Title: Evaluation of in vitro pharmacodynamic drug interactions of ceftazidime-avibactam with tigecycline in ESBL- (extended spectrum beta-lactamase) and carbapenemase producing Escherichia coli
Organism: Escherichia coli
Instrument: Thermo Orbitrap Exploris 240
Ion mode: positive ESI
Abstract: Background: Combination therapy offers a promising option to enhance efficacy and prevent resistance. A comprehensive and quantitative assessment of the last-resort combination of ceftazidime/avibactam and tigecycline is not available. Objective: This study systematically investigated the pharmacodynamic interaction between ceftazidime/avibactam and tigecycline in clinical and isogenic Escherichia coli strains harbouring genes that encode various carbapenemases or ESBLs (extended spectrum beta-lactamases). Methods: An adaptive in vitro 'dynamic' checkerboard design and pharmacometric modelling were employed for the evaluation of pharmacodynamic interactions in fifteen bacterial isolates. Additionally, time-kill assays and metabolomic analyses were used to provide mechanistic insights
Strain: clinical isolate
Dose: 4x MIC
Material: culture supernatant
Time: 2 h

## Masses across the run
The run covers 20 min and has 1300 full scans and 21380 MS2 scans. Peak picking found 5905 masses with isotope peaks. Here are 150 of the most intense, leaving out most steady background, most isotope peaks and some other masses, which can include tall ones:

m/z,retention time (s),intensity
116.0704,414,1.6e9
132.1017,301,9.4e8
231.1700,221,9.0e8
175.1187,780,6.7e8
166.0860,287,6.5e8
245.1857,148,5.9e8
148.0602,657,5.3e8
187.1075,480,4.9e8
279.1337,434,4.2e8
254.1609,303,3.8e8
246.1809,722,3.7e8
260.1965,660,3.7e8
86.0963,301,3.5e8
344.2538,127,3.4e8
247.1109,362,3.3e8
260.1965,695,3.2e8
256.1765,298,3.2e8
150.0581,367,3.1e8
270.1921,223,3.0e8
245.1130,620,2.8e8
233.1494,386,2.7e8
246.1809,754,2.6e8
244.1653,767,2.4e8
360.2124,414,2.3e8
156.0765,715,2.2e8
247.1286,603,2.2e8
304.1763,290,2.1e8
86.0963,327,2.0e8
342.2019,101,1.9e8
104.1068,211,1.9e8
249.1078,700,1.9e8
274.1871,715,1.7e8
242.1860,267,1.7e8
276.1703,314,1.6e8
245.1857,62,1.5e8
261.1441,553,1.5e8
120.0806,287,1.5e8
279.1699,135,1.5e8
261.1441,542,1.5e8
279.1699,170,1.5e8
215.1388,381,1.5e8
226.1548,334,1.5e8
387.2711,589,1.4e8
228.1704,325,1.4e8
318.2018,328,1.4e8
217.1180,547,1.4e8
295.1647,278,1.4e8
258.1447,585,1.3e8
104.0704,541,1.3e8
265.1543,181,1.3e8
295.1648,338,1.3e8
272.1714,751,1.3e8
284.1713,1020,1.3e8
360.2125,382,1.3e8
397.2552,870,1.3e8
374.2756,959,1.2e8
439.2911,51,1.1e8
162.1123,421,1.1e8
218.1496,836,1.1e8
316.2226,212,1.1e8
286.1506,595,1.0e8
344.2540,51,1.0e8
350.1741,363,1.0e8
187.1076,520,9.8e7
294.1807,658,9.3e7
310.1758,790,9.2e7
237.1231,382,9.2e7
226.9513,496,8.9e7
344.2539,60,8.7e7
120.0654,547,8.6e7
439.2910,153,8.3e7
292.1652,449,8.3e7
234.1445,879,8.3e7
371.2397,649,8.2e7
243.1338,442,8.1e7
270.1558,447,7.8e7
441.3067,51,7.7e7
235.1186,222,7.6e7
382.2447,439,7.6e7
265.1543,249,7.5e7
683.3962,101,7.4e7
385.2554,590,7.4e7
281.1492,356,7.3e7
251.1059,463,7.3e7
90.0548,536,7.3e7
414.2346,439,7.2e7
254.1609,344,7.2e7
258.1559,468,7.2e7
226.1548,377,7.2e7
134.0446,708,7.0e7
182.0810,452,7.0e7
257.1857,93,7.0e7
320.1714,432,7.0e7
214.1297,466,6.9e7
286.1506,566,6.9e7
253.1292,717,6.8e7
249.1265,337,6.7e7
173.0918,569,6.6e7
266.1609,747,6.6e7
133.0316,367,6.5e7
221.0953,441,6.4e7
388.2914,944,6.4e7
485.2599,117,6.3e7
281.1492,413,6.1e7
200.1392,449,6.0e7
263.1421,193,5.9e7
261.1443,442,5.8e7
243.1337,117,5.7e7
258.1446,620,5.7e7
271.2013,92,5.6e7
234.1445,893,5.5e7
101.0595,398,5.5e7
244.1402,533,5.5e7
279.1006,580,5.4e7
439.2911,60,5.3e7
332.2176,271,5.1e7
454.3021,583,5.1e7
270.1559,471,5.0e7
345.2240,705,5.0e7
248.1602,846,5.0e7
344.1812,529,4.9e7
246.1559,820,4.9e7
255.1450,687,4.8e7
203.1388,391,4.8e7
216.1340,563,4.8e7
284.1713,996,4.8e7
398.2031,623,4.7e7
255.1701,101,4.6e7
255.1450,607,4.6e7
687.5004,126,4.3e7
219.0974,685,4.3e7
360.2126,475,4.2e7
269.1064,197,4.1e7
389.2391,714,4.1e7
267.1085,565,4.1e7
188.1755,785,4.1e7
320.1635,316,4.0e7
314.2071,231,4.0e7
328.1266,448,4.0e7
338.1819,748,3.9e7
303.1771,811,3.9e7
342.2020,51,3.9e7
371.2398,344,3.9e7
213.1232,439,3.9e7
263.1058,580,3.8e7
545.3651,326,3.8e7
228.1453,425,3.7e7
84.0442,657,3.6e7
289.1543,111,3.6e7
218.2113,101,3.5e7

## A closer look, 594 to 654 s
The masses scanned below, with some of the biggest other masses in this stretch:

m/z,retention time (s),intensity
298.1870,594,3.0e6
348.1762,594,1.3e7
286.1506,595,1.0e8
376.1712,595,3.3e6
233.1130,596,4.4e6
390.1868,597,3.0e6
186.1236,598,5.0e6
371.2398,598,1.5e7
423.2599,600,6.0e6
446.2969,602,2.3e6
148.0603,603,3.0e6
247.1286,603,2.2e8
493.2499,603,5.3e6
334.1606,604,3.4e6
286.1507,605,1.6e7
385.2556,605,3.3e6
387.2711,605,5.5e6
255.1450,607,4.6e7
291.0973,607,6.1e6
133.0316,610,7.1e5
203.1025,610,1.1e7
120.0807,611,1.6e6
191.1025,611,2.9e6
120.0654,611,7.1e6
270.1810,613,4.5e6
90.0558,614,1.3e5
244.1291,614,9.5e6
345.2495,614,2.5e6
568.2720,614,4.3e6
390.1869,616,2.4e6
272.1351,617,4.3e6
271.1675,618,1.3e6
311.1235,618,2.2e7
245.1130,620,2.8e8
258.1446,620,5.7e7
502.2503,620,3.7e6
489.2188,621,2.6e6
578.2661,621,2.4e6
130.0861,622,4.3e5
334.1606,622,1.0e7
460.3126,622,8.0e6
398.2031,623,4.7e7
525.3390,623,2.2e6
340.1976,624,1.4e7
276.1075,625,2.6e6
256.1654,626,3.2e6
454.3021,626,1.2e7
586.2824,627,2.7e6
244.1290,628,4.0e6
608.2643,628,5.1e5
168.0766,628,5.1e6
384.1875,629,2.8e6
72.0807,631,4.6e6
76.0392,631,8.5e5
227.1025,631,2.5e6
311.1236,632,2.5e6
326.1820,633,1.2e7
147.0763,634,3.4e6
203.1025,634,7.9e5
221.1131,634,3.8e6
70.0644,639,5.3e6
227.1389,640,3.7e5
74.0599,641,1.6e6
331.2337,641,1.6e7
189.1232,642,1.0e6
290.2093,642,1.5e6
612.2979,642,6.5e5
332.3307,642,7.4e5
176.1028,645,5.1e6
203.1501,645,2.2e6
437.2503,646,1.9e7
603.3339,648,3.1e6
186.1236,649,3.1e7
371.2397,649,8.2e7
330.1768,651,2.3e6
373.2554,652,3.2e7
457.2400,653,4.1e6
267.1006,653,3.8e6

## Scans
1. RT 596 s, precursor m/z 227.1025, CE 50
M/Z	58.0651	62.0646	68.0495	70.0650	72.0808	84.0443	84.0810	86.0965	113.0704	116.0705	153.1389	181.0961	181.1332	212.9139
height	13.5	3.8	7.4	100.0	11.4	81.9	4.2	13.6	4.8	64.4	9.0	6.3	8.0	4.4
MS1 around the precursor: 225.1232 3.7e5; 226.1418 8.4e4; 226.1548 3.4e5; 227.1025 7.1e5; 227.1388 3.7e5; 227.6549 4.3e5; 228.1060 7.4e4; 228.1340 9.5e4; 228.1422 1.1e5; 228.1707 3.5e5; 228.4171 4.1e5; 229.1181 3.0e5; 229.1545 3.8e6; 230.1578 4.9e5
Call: Level 3: C10H14N2O4 | [M+H]+ | PyroGlu-Pro or isomer | O=C1CCC(C(=O)N2CCCC2C(=O)O)N1. Class: Organic acids and derivatives / Carboxylic acids and derivatives.
Peaks: 181.0961 C9H13N2O2+ loss of CH2O2 | 116.0705 C5H10NO2+ | 84.0810 C5H10N+ | 84.0443 C4H6NO+ | 70.0650 C4H8N+

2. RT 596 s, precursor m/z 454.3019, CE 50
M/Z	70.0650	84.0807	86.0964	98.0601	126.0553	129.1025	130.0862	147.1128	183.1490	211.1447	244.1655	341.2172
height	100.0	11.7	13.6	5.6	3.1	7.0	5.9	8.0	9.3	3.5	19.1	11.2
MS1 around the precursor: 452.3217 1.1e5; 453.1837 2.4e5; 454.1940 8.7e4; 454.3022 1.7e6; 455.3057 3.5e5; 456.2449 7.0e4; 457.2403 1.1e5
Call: C22H40N5O5+; most likely C22H39N5O5 as [M+H]+. No structure assigned. Likely class: Polypeptides.
Peaks: 341.2172 C16H29N4O4+ | 244.1655 C11H22N3O3+ | 183.1490 C10H19N2O+ | 147.1128 C6H15N2O2+ | 130.0862 C6H12NO2+ | 129.1025 C6H13N2O+ | 98.0601 C5H8NO+ | 86.0964 C5H12N+ | 84.0807 C5H10N+ | 70.0650 C4H8N+
Possible structures for C22H39N5O5 [M+H]+ (probability): CCC(C)C(N)C(=O)N1CCCC1C(=O)N1CCCC1C(=O)NC(CCCCN)C(=O)O (in silico): 0.20 | none of these: 0.80

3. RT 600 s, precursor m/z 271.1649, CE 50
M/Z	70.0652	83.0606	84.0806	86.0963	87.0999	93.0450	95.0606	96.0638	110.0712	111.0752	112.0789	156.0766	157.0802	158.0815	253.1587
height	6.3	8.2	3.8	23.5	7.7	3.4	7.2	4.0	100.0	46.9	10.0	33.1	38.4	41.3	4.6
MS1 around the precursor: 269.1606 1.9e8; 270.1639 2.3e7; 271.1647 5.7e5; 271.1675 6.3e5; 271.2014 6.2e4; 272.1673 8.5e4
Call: By mass alone: 110.0712 C5H8N3+, 95.0606 C5H7N2+, 86.0963 C5H12N+, 83.0606 C4H7N2+, 70.0652 C4H8N+. The spectrum may be mixed.

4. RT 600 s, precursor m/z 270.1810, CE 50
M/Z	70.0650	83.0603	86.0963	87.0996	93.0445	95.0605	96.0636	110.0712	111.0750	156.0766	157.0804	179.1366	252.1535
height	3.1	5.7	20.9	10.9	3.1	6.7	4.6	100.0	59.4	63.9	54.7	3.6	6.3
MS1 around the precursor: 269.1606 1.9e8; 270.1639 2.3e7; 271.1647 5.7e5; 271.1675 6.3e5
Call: The ion is C13H24N3O3+. Likely class: Carboxylic acids and derivatives. A better scan would help confirm this. The spectrum may be mixed.
Peaks: 156.0766 C6H10N3O2+ | 110.0712 C5H8N3+ | 95.0605 C5H7N2+ | 86.0963 C5H12N+ | 83.0603 C4H7N2+

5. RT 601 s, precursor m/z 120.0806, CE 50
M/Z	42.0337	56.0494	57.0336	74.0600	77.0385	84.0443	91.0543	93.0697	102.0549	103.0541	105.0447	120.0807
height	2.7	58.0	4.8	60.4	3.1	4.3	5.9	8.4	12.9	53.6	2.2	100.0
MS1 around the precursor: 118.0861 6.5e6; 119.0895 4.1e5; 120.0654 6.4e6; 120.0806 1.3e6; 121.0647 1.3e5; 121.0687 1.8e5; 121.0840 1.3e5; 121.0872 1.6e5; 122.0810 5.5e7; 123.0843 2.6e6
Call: The ion is C8H10N+. The spectrum may be mixed.
Peaks: 120.0807 C8H10N+ (precursor) | 103.0541 C8H7+ loss of NH3 | 93.0697 C7H9+ loss of HCN | 91.0543 C7H7+ loss of CH3N | 77.0385 C6H5+ loss of C2H5N | 56.0494 C3H6N+ loss of C5H4 | 42.0337 C2H4N+ loss of C6H6

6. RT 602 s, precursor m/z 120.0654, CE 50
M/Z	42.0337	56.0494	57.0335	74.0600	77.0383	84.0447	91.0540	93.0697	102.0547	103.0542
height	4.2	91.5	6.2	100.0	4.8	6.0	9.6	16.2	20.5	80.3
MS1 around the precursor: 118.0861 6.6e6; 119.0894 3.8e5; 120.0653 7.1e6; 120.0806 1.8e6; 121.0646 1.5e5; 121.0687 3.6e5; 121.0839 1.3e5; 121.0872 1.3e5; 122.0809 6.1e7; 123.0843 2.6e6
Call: [M+H]+ of C4H9NO3; best candidate, uncertain: threonine, CC(O)C(N)C(=O)O. Likely class: Carboxylic acids and derivatives.
Peaks: 102.0547 C4H8NO2+ loss of H2O | 84.0447 C4H6NO+ loss of 2 H2O | 74.0600 C3H8NO+ loss of CH2O2 | 57.0335 C3H5O+ loss of CH5NO2 | 56.0494 C3H6N+ loss of CH2O2 + H2O | 42.0337 C2H4N+ loss of C2H6O3
Possible structures for C4H9NO3 [M+H]+ (probability): threonine, CC(O)C(N)C(=O)O: 0.59 | O=C(O)CNCCO: 0.07 | none of these: 0.34

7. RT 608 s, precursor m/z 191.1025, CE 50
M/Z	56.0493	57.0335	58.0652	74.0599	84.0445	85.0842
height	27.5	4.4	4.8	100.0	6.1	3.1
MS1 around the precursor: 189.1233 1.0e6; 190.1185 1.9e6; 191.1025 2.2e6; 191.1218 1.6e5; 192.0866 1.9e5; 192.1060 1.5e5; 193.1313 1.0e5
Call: [M+H]+ of C7H14N2O4; a weak lead is H-thr-ala-oh, CC(NC(=O)C(N)C(C)O)C(=O)O or something close to it. Likely class: Carboxylic acids and derivatives.
Peaks: 84.0445 C4H6NO+ | 74.0599 C3H8NO+ | 58.0652 C3H8N+ | 57.0335 C3H5O+ | 56.0493 C3H6N+

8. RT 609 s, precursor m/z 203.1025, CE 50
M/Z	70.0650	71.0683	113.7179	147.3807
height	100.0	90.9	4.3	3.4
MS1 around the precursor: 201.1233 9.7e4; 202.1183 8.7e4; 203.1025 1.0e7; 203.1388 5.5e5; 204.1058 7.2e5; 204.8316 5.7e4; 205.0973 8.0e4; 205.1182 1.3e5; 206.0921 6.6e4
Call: The ion is C8H15N2O4+. Likely class: Carboxylic acids and derivatives.
Peaks: 70.0650 C4H8N+

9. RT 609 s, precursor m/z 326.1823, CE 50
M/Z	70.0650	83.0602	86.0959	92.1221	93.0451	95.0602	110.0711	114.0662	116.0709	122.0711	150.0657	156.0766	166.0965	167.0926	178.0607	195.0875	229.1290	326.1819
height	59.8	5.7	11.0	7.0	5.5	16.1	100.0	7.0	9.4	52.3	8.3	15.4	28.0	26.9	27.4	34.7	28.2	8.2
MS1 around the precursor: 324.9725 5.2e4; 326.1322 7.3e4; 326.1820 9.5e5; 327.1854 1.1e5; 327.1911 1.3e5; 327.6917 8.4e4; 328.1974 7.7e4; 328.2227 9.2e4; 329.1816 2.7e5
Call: C14H24N5O4+; most likely C14H23N5O4 as [M+H]+. No structure assigned. Likely class: Polypeptides.
Peaks: 326.1819 C14H24N5O4+ (precursor) | 229.1290 C9H17N4O3+ loss of C5H7NO | 195.0875 C8H11N4O2+ | 178.0607 C8H8N3O2+ | 167.0926 C7H11N4O+ | 166.0965 C8H12N3O+ | 156.0766 C6H10N3O2+ | 150.0657 C7H8N3O+ | 122.0711 C6H8N3+ | 116.0709 C5H10NO2+ | 114.0662 C4H8N3O+ | 110.0711 C5H8N3+ | 95.0602 C5H7N2+ | 93.0451 C5H5N2+ | 86.0959 C5H12N+ | 83.0602 C4H7N2+ | 70.0650 C4H8N+
Possible structures for C14H23N5O4 [M+H]+ (probability): CC(C)CC(NC(=O)C(Cc1cnc[nH]1)NC(=O)CN)C(=O)O: 0.11 | CCC(C)C(NC(=O)C(Cc1cnc[nH]1)NC(=O)CN)C(=O)O: 0.07 | none of these: 0.82

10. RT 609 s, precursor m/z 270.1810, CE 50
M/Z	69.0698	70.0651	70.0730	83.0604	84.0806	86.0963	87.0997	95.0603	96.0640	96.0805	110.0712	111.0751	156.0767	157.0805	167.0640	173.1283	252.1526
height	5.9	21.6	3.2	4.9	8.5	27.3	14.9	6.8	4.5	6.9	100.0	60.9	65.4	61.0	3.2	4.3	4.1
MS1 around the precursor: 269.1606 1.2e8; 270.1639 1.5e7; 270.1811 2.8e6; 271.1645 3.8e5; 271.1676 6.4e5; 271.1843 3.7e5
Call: The ion is C13H24N3O3+. Likely class: Carboxylic acids and derivatives. A better scan would help confirm this. The spectrum may be mixed.
Peaks: 173.1283 C8H17N2O2+ loss of C5H7NO | 156.0767 C6H10N3O2+ | 110.0712 C5H8N3+ | 96.0805 C6H10N+ | 95.0603 C5H7N2+ | 86.0963 C5H12N+ | 84.0806 C5H10N+ | 83.0604 C4H7N2+ | 70.0651 C4H8N+ | 69.0698 C5H9+

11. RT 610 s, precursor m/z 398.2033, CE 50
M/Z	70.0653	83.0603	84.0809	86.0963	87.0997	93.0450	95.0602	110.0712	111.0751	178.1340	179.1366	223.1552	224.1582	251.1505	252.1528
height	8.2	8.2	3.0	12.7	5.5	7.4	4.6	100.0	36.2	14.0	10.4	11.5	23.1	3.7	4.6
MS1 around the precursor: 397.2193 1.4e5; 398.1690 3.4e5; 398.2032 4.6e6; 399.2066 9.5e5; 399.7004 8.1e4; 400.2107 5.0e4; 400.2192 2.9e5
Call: [M+H]+ of C17H27N5O6; a weak lead is CCC(C)C(NC(=O)C(N)Cc1cnc[nH]1)C(=O)NC(CCC(=O)O)C(=O)O or something close to it. Likely class: Polypeptides.
Peaks: 223.1552 C11H19N4O+ | 178.1340 C10H16N3+ | 110.0712 C5H8N3+ | 95.0602 C5H7N2+ | 93.0450 C5H5N2+ | 86.0963 C5H12N+ | 83.0603 C4H7N2+ | 70.0653 C4H8N+

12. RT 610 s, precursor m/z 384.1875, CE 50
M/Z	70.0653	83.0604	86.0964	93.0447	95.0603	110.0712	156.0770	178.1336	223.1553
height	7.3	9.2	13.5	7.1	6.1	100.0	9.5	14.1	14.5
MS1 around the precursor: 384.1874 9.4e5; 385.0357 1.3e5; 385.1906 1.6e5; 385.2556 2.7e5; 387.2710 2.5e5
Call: [M+H]+ of C16H25N5O6; a weak lead is CC(C)CC(NC(=O)C(N)Cc1cnc[nH]1)C(=O)NC(CC(=O)O)C(=O)O or something close to it. Likely class: Polypeptides.
Peaks: 223.1553 C11H19N4O+ | 178.1336 C10H16N3+ | 156.0770 C6H10N3O2+ | 110.0712 C5H8N3+ | 95.0603 C5H7N2+ | 93.0447 C5H5N2+ | 86.0964 C5H12N+ | 83.0604 C4H7N2+ | 70.0653 C4H8N+
Possible structures for C16H25N5O6 [M+H]+ (probability): CC(C)CC(NC(=O)C(N)Cc1cnc[nH]1)C(=O)NC(CC(=O)O)C(=O)O: 0.11 | CCC(C)C(NC(=O)C(N)Cc1cnc[nH]1)C(=O)NC(CC(=O)O)C(=O)O: 0.06 | none of these: 0.83

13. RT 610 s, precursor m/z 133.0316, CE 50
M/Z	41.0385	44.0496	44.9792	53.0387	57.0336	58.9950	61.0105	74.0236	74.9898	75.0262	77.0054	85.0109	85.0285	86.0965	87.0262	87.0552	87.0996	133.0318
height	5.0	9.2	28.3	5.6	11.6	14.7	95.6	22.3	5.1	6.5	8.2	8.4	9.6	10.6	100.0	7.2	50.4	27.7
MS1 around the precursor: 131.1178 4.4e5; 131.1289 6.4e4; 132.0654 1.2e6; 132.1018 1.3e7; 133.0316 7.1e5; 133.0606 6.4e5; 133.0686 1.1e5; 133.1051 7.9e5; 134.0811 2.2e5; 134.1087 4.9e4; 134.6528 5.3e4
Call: Neutral losses: CH2O2 to 87.0262. By mass alone: 87.0552 C3H7N2O+, 85.0285 C4H5O2+, 57.0336 C3H5O+, 53.0387 C4H5+. The spectrum may be mixed.

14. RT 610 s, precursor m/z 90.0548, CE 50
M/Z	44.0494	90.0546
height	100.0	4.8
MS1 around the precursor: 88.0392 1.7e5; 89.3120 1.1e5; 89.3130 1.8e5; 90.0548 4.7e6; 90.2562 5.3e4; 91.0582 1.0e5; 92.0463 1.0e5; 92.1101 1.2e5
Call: [M+H]+ of C3H7NO2; best candidate, uncertain: Alanine, CC(N)C(=O)O. Likely class: Carboxylic acids and derivatives.
Peaks: 90.0546 C3H8NO2+ (precursor) | 44.0494 C2H6N+ loss of CH2O2
Possible structures for C3H7NO2 [M+H]+ (probability): Alanine, CC(N)C(=O)O: 0.51 | Sarcosine, CNCC(=O)O: 0.13 | none of these: 0.36

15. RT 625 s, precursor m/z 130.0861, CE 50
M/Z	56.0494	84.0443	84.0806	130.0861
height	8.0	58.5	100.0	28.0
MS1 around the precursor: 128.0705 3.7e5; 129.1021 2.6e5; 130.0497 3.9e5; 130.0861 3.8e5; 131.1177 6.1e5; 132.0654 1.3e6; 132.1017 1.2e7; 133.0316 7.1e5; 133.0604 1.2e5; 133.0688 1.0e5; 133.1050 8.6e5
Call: [M+H]+ of C6H11NO2; best candidate, uncertain: Pipecolic acid, O=C(O)C1CCCCN1. Likely class: Carboxylic acids and derivatives. The spectrum may be mixed.
Peaks: 130.0861 C6H12NO2+ (precursor) | 84.0806 C5H10N+ loss of CH2O2 | 84.0443 C4H6NO+ loss of C2H6O | 56.0494 C3H6N+ loss of C3H6O2
Possible structures for C6H11NO2 [M+H]+ (probability): Pipecolic acid, O=C(O)C1CCCCN1: 0.70 | none of these: 0.30

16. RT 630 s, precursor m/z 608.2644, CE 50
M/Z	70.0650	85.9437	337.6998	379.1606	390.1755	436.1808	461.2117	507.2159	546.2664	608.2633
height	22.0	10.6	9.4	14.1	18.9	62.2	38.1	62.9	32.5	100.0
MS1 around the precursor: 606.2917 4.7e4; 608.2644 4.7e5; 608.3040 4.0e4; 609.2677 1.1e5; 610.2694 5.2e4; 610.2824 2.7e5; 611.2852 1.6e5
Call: C24H39N7NaO10+; most likely C24H39N7O10 as [M+Na]+. No structure assigned.
Peaks: 608.2633 C24H39N7NaO10+ (precursor) | 507.2159 C20H32N6NaO8+ | 436.1808 C17H27N5NaO7+ | 70.0650 C4H8N+

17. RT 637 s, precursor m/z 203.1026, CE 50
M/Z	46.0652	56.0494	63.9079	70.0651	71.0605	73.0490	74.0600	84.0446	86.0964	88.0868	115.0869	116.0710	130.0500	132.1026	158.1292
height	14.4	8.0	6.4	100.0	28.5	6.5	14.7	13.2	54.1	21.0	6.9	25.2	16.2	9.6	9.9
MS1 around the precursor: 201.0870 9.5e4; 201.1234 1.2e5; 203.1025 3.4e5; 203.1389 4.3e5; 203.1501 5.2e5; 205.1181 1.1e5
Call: C8H15N2O4+; most likely C8H14N2O4 as [M+H]+. No structure assigned. Likely class: Carboxylic acids and derivatives. The spectrum may be mixed.
Peaks: 132.1026 C6H14NO2+ loss of C2HNO2 | 130.0500 C5H8NO3+ loss of C3H7NO | 116.0710 C5H10NO2+ loss of C3H5NO2 | 115.0869 C5H11N2O+ loss of C3H4O3 | 86.0964 C5H12N+ | 84.0446 C4H6NO+ | 74.0600 C3H8NO+ | 71.0605 C3H7N2+ | 70.0651 C4H8N+ | 56.0494 C3H6N+ | 46.0652 C2H8N+

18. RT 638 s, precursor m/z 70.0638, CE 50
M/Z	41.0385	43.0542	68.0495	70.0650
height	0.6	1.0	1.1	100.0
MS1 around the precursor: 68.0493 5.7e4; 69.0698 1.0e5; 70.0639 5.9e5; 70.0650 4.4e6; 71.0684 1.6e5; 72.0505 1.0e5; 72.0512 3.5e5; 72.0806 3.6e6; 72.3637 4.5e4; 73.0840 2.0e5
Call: Tentative composition C4H8N+.
Peaks: 70.0650 C4H8N+ (precursor) | 43.0542 C3H7+ loss of HCN | 41.0385 C3H5+ loss of CH3N

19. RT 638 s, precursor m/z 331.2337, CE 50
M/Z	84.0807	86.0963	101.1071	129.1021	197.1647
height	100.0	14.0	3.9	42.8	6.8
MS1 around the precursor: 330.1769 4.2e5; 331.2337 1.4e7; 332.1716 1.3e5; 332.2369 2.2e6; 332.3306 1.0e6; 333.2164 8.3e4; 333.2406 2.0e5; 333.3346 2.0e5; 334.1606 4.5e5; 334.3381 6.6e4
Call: [M+H]+ of C15H30N4O4; a weak lead is Lys-Ala-Leu, CC(C)CC(NC(=O)C(C)NC(=O)C(N)CCCCN)C(=O)O or something close to it. Likely class: Polypeptides.
Peaks: 197.1647 C11H21N2O+ | 129.1021 C6H13N2O+ | 86.0963 C5H12N+ | 84.0807 C5H10N+

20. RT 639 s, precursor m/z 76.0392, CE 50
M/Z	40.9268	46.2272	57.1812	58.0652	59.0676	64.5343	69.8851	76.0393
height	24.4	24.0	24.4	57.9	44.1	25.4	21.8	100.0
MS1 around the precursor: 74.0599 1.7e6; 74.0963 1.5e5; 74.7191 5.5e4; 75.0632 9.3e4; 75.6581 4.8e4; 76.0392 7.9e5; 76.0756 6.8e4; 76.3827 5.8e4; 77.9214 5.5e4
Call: Tentative composition C2H6NO2+. Some main peaks are unassigned, so the spectrum may be mixed.

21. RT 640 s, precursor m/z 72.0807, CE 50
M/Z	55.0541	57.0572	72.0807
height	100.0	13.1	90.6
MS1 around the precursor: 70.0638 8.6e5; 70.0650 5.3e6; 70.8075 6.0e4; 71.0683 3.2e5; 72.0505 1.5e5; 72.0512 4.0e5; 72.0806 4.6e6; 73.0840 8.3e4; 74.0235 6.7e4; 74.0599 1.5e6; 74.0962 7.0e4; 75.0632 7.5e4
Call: The ion is C4H10N+. May be an in-source fragment.
Peaks: 72.0807 C4H10N+ (precursor) | 55.0541 C4H7+ loss of NH3

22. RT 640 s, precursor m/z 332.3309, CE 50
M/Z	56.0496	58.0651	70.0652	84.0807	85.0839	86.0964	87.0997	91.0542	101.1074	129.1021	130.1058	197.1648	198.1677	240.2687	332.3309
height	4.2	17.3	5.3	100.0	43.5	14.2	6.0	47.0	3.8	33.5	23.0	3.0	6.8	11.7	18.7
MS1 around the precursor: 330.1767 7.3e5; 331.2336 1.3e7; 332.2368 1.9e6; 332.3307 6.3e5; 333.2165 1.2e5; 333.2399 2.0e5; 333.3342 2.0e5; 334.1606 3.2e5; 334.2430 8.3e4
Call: [M]+ of C23H42N; probably Benzyl-dimethyl-tetradecylammonium, CCCCCCCCCCCCCC[N+](C)(C)Cc1ccccc1 or a near isomer. Likely class: Benzene and substituted derivatives. The spectrum may be mixed.
Peaks: 332.3309 C23H42N+ (precursor) | 240.2687 C16H34N+ loss of C7H8 | 91.0542 C7H7+ | 86.0964 C5H12N+ | 84.0807 C5H10N+ | 70.0652 C4H8N+ | 58.0651 C3H8N+ | 56.0496 C3H6N+

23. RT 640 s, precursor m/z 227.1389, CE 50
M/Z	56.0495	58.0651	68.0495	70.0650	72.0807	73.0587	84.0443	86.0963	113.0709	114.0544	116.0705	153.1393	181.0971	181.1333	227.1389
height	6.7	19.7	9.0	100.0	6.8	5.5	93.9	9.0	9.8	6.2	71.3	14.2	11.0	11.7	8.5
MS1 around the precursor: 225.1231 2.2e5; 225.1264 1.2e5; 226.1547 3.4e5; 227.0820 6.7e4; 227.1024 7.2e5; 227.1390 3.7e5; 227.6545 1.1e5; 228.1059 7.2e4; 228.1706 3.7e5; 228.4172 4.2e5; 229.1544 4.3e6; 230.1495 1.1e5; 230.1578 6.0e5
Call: C11H19N2O3+; most likely C11H18N2O3 as [M+H]+. No structure assigned. Likely class: Carboxylic acids and derivatives. The spectrum may be mixed.
Peaks: 227.1389 C11H19N2O3+ (precursor) | 181.1333 C10H17N2O+ loss of CH2O2 | 181.0971 C9H13N2O2+ loss of C2H6O | 153.1393 C9H17N2+ loss of C2H2O3 | 116.0705 C5H10NO2+ | 114.0544 C5H8NO2+ | 113.0709 C5H9N2O+ | 86.0963 C5H12N+ | 84.0443 C4H6NO+ | 72.0807 C4H10N+ | 70.0650 C4H8N+ | 68.0495 C4H6N+ | 58.0651 C3H8N+ | 56.0495 C3H6N+

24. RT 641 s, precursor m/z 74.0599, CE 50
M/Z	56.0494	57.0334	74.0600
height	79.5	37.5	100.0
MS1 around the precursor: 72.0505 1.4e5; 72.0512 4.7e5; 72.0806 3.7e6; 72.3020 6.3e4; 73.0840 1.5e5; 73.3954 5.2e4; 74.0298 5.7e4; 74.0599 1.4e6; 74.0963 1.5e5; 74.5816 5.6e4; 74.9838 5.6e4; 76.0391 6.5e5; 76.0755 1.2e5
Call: The ion is C3H8NO+. May be an in-source fragment.
Peaks: 74.0600 C3H8NO+ (precursor) | 57.0334 C3H5O+ loss of NH3 | 56.0494 C3H6N+ loss of H2O

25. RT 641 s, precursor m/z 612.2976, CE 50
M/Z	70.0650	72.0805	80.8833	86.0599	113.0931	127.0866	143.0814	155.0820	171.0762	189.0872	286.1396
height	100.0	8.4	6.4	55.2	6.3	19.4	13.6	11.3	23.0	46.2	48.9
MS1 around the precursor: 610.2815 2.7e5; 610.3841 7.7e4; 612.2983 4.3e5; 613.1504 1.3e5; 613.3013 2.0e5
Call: Tentative composition C26H42N7O10+.
Peaks: 286.1396 C12H20N3O5+ | 171.0762 C7H11N2O3+ | 155.0820 C7H11N2O2+ | 143.0814 C6H11N2O2+ | 127.0866 C6H11N2O+ | 86.0599 C4H8NO+ | 72.0805 C4H10N+ | 70.0650 C4H8N+

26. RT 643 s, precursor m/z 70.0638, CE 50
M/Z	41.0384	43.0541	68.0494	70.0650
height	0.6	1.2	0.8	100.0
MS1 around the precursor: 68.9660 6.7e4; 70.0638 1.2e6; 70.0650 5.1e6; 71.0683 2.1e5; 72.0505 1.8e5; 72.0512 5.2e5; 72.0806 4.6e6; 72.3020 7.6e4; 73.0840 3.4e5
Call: Tentative composition C4H8N+.
Peaks: 70.0650 C4H8N+ (precursor) | 43.0541 C3H7+ loss of HCN | 41.0384 C3H5+ loss of CH3N

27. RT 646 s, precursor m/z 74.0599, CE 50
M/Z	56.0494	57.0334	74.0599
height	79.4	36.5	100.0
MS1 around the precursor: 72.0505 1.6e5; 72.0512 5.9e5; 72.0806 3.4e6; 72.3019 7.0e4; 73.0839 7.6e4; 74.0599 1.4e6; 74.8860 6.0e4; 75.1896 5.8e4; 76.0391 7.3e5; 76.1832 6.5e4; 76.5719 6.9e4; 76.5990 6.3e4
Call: The ion is C3H8NO+. May be an in-source fragment.
Peaks: 74.0599 C3H8NO+ (precursor) | 57.0334 C3H5O+ loss of NH3 | 56.0494 C3H6N+ loss of H2O

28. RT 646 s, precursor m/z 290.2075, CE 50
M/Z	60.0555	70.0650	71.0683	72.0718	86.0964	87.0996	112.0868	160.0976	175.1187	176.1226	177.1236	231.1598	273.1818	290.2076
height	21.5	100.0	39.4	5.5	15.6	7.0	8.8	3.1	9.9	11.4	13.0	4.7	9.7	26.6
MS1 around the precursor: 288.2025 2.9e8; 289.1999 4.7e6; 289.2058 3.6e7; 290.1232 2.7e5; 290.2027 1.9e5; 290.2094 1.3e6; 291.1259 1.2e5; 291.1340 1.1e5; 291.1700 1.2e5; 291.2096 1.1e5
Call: By mass alone: 112.0868 C5H10N3+, 86.0964 C5H12N+, 70.0650 C4H8N+.

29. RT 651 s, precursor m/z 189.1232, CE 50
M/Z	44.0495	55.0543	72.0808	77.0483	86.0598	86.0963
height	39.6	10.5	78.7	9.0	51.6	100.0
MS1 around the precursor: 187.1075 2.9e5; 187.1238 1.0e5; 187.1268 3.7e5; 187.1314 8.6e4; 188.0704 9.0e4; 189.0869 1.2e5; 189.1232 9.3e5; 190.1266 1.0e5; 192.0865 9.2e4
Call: The ion is C8H17N2O3+. Likely class: Carboxylic acids and derivatives. May be an in-source fragment.
Peaks: 86.0963 C5H12N+ | 86.0598 C4H8NO+ | 72.0808 C4H10N+ | 55.0543 C4H7+ | 44.0495 C2H6N+

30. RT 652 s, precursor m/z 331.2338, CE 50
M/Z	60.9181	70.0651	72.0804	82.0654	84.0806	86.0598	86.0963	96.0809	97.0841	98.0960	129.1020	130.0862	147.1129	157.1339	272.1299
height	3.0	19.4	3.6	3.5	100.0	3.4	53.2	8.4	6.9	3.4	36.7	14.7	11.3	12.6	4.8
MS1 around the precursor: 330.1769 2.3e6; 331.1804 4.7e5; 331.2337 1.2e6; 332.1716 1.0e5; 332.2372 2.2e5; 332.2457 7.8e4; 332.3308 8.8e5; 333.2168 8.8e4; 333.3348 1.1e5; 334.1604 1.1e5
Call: C15H31N4O4+; most likely C15H30N4O4 as [M+H]+. No structure assigned. Likely class: Polypeptides.
Peaks: 157.1339 C8H17N2O+ | 147.1129 C6H15N2O2+ | 130.0862 C6H12NO2+ | 129.1020 C6H13N2O+ | 96.0809 C6H10N+ | 86.0963 C5H12N+ | 84.0806 C5H10N+ | 70.0651 C4H8N+

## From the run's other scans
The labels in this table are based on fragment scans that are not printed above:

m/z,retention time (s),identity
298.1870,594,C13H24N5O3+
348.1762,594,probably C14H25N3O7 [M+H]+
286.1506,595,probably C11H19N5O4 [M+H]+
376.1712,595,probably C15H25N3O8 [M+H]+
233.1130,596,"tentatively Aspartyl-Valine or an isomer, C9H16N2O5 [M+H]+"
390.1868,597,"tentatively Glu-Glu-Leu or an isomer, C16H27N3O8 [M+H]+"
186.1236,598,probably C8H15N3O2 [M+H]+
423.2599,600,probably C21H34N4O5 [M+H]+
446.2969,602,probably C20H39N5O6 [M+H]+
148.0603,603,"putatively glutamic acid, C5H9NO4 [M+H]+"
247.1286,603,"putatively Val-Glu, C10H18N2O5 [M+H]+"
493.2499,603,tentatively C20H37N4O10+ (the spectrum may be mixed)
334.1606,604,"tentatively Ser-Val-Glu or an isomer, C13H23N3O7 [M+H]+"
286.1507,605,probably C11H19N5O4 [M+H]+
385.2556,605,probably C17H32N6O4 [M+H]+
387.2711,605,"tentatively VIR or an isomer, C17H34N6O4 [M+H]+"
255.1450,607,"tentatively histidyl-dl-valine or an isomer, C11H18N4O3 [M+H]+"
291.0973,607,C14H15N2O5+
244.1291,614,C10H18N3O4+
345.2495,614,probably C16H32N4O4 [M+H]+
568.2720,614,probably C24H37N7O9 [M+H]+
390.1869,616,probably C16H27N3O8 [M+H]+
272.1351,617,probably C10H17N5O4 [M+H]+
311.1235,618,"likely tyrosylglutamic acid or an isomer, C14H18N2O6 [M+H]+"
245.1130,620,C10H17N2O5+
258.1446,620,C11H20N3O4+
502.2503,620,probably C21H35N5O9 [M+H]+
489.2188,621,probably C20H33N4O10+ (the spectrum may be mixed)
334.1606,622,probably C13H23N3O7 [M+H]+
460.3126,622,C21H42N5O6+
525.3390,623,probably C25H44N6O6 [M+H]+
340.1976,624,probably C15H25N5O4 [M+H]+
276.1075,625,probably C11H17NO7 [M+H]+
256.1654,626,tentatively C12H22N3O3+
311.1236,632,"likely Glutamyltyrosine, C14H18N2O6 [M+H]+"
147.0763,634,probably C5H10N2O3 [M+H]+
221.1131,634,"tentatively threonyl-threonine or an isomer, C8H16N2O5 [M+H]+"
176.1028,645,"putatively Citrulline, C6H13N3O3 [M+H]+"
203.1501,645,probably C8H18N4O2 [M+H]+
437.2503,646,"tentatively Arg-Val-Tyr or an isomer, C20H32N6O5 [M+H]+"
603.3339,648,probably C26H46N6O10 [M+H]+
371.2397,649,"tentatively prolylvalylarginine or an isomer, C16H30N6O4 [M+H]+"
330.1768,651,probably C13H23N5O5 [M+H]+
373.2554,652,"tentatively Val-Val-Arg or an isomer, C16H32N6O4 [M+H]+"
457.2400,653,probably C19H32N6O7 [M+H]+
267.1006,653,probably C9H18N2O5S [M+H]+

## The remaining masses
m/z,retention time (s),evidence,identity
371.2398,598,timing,probably [2M+H]+ of the molecule that gives 186.1236 (C8H15N3O2)
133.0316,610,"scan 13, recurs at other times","unassigned (perhaps background, or a peak's tail)"
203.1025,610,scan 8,C8H15N2O4+
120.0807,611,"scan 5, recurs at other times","C8H10N+ (the spectrum may be mixed) (perhaps background, or a peak's tail)"
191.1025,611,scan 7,"tentatively H-thr-ala-oh or an isomer, C7H14N2O4 [M+H]+"
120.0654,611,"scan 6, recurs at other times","tentatively threonine, C4H9NO3 [M+H]+ (perhaps background, or a peak's tail)"
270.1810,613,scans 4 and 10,probably C13H24N3O3+ (the spectrum may be mixed)
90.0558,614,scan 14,"tentatively Alanine, C3H7NO2 [M+H]+"
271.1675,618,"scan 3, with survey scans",probably an isotope peak of 269.1606
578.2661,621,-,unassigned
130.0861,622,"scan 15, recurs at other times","tentatively Pipecolic acid, C6H11NO2 [M+H]+ (the spectrum may be mixed) (perhaps background, or a peak's tail)"
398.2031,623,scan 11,"tentatively CCC(C)C(NC(=O)C(N)Cc1cnc[nH]1)C(=O)NC(CCC(=O)O)C(=O)O or an isomer, C17H27N5O6 [M+H]+"
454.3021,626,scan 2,probably C22H39N5O5 [M+H]+
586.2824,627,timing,probably [M+H]+ of the molecule that gives 608.2643 (C24H39N7O10)
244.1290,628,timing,probably [M+NH4]+ of the molecule that gives 227.1025 (tentatively PyroGlu-Pro or an isomer)
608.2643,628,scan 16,probably C24H39N7O10 [M+Na]+
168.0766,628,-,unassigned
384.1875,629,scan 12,"tentatively CC(C)CC(NC(=O)C(N)Cc1cnc[nH]1)C(=O)NC(CC(=O)O)C(=O)O or an isomer, C16H25N5O6 [M+H]+"
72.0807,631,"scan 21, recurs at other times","C4H10N+ (perhaps background, or a peak's tail)"
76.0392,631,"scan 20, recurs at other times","tentatively C2H6NO2+ (the spectrum may be mixed) (perhaps background, or a peak's tail)"
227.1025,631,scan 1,"tentatively PyroGlu-Pro or an isomer, C10H14N2O4 [M+H]+"
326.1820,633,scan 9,probably C14H23N5O4 [M+H]+
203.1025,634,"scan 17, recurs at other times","probably C8H14N2O4 [M+H]+ (the spectrum may be mixed) (perhaps background, or a peak's tail)"
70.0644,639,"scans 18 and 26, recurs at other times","tentatively C4H8N+ (perhaps background, or a peak's tail)"
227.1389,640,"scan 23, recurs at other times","probably C11H18N2O3 [M+H]+ (the spectrum may be mixed) (perhaps background, or a peak's tail)"
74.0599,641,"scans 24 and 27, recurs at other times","C3H8NO+ (perhaps background, or a peak's tail)"
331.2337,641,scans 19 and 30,"tentatively Lys-Ala-Leu or an isomer, C15H30N4O4 [M+H]+"
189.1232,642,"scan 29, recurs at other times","C8H17N2O3+ (perhaps background, or a peak's tail)"
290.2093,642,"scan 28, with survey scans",probably an isotope peak of 288.2026
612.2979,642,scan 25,tentatively C26H42N7O10+
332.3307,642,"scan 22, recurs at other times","likely Benzyl-dimethyl-tetradecylammonium or an isomer, C23H42N [M]+ (the spectrum may be mixed), usually a lab contaminant (perhaps background, or a peak's tail)"
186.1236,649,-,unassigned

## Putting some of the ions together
- At 598 s, 2 masses probably come from one molecule, C8H15N3O2: 186.1236 [M+H]+ and 371.2398 [2M+H]+.
- At 628 s, 2 masses probably come from one molecule, C24H39N7O10: 608.2643 [M+Na]+ and 586.2824 [M+H]+.
- At 631 s, 2 masses probably come from one molecule, tentatively PyroGlu-Pro or an isomer (C10H14N2O4): 227.1025 [M+H]+ and 244.1290 [M+NH4]+.